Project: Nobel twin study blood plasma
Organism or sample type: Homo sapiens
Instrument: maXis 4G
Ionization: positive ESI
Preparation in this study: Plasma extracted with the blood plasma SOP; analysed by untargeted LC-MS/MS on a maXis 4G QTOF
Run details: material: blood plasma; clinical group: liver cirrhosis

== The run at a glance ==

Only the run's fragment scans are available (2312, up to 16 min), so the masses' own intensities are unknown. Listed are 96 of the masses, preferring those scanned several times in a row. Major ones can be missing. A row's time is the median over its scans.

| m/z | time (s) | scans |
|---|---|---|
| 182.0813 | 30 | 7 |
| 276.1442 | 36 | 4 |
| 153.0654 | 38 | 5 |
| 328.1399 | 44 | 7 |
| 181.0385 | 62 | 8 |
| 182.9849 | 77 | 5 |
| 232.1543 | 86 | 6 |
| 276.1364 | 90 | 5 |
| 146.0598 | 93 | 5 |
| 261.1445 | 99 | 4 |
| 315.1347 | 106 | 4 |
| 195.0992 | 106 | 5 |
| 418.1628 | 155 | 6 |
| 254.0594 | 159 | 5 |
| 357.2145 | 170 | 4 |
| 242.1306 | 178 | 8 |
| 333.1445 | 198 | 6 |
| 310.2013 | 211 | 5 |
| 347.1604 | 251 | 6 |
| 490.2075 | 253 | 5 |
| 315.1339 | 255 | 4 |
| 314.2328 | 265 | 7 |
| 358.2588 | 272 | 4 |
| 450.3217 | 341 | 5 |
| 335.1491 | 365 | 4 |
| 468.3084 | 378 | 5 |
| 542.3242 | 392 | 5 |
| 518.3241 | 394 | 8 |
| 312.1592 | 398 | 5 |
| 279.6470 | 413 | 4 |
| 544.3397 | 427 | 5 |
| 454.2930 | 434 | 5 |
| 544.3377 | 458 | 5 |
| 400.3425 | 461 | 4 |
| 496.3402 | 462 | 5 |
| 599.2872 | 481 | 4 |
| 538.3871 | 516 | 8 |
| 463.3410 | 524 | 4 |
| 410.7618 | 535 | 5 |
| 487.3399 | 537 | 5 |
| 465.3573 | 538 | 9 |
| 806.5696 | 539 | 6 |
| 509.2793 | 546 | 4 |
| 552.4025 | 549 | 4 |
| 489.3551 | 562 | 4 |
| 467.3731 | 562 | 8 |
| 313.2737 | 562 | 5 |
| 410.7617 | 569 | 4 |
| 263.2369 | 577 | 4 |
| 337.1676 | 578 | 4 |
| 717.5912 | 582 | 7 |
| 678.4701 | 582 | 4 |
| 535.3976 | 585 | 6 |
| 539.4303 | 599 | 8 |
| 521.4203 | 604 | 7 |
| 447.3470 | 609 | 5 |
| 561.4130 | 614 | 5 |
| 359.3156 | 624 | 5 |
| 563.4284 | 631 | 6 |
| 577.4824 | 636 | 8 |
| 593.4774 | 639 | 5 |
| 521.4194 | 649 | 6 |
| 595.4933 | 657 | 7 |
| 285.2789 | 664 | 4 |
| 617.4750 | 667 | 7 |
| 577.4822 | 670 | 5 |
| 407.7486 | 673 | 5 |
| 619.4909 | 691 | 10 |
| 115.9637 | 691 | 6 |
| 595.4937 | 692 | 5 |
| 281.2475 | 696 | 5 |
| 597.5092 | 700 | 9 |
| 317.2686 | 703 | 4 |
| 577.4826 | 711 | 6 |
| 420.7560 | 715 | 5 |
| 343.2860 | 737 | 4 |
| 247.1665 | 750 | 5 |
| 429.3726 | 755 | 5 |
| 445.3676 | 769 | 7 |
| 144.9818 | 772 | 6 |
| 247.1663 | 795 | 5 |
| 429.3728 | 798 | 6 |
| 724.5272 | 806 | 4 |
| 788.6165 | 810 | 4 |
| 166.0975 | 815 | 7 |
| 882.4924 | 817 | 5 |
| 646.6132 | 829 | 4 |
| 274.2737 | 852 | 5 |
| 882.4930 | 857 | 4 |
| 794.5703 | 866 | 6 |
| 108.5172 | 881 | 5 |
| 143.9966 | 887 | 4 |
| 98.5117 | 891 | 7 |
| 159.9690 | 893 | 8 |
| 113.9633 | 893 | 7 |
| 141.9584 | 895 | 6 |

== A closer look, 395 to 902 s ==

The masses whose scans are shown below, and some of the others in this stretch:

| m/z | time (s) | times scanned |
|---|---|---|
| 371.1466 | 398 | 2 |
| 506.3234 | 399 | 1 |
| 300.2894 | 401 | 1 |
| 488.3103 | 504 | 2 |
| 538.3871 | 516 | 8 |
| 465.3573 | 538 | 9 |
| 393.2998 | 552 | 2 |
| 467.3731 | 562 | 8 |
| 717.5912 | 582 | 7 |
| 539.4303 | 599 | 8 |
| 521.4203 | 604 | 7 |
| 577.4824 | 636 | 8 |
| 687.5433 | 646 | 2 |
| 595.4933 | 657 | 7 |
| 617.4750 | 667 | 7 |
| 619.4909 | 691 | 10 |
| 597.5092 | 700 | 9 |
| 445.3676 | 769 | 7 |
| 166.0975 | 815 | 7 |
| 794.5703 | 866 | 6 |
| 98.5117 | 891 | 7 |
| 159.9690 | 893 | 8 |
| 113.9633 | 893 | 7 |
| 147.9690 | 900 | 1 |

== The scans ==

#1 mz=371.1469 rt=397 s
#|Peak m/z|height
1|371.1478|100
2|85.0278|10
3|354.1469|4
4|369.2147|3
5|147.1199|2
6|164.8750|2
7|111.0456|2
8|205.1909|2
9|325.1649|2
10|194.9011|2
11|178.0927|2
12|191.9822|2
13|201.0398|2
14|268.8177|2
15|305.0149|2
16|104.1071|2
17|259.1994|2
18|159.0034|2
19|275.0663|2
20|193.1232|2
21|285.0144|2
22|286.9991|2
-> Composition C19H24NaO6+; not identified further. This ion alone may not settle the call.

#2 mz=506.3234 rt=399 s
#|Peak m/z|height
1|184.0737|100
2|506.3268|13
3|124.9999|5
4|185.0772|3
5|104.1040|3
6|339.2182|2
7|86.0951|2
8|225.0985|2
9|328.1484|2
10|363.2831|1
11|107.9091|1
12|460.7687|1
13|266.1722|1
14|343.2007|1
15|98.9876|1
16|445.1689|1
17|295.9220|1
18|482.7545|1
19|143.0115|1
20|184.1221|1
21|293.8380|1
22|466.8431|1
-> Composition C25H49NO7P+; not identified further. This scan alone may not settle the call. Confidence 0.94.
Peak assignments: 124.9999: C2H6O4P+ | 184.0737: C5H15NO4P+ | 506.3268: precursor

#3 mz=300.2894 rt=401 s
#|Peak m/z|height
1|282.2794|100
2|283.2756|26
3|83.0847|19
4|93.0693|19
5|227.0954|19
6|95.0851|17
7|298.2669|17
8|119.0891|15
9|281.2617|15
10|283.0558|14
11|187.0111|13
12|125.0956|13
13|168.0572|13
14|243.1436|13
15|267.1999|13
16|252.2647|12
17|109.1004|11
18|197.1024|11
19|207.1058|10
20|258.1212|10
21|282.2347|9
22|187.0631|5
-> Composition C18H38NO2+; not identified further. Confidence 1.00.
Peak assignments: 83.0847: C6H11+ | 93.0693: C7H9+ | 95.0851: C7H11+ | 109.1004: C8H13+ | 125.0956: C8H13O+ | 282.2794: C18H36NO+ (H2O lost)

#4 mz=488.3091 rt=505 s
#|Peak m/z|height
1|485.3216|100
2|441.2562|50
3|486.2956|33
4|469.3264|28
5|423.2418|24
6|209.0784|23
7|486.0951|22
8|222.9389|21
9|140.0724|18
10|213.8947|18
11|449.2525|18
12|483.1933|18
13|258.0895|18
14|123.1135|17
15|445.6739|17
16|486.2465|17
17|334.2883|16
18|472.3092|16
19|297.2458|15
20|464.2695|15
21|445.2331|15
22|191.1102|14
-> Best ion formula, uncertain: C23H48NNaO6P+. This scan alone may not settle the call. Much of the strong signal is not assigned to this ion.

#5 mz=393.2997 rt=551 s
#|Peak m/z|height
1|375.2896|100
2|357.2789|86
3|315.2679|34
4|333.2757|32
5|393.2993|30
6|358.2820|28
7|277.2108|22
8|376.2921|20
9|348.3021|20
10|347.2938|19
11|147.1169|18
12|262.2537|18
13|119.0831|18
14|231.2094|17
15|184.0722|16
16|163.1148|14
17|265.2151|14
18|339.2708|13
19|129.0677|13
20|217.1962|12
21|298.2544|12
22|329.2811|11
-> Composition C24H41O4+; not identified further. Confidence 0.98.
Peak assignments: 147.1169: C11H15+ | 265.2151: C17H29O2+ | 315.2679: C22H35O+ (C2H6O3 lost) | 347.2938: C23H39O2+ (CH2O2 lost) | 348.3021: C23H40O2+• | 357.2789: C24H37O2+ (2 H2O lost) | 375.2896: C24H39O3+ (H2O lost) | 393.2993: precursor

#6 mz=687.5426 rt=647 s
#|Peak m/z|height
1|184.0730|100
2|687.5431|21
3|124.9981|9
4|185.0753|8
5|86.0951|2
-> Likely formula C38H75N2O6P ([M+H]+, ion C38H76N2O6P+). Confidence 0.99. Class: Sphingolipids.
Peak assignments: 124.9981: C4HN2O3+ | 184.0730: C5H15NO4P+ | 687.5431: precursor

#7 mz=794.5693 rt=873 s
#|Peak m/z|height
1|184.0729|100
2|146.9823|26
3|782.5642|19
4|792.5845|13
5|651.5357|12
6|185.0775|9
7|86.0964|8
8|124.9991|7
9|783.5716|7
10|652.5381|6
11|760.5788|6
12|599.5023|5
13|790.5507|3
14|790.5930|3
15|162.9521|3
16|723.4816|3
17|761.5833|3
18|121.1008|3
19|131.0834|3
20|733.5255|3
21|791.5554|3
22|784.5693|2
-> Likely formula C45H80NO8P ([M+H]+, ion C45H81NO8P+). Confidence 0.95.
Peak assignments: 86.0964: C5H12N+ | 124.9991: C2H6O4P+ | 184.0729: C5H15NO4P+ | 599.5023: C39H67O4+ | 651.5357: C43H71O4+

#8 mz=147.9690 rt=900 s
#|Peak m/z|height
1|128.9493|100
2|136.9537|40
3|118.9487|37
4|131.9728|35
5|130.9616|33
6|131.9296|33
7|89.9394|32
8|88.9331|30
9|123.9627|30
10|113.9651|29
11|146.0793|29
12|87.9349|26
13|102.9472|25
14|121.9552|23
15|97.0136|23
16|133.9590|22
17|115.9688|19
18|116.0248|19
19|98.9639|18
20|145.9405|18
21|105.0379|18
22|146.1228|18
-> Likely inorganic or metal-containing ion. Confidence 0.65.

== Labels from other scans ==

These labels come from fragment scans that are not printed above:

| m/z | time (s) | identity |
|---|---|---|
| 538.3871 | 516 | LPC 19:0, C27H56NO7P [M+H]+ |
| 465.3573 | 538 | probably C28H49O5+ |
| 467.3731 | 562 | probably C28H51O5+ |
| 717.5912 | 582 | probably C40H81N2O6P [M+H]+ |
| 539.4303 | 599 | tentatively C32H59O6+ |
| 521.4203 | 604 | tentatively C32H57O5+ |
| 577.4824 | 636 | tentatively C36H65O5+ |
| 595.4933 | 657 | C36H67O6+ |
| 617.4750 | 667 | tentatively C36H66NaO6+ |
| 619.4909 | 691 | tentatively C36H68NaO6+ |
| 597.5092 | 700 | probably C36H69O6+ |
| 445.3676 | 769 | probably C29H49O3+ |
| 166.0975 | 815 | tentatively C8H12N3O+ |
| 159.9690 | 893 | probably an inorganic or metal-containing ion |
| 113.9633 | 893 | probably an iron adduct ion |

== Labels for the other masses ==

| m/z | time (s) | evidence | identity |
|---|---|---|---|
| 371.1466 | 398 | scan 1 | probably C19H24NaO6+ |
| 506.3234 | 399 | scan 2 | probably C25H49NO7P+ |
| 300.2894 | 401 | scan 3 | C18H38NO2+ |
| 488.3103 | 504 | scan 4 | tentatively C23H48NNaO6P+ (the spectrum may be mixed) |
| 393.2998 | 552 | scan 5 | C24H41O4+ |
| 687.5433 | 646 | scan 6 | probably C38H75N2O6P [M+H]+ |
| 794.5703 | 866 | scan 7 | probably C45H80NO8P [M+H]+ |
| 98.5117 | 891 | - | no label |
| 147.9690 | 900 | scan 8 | probably an inorganic or metal-containing ion |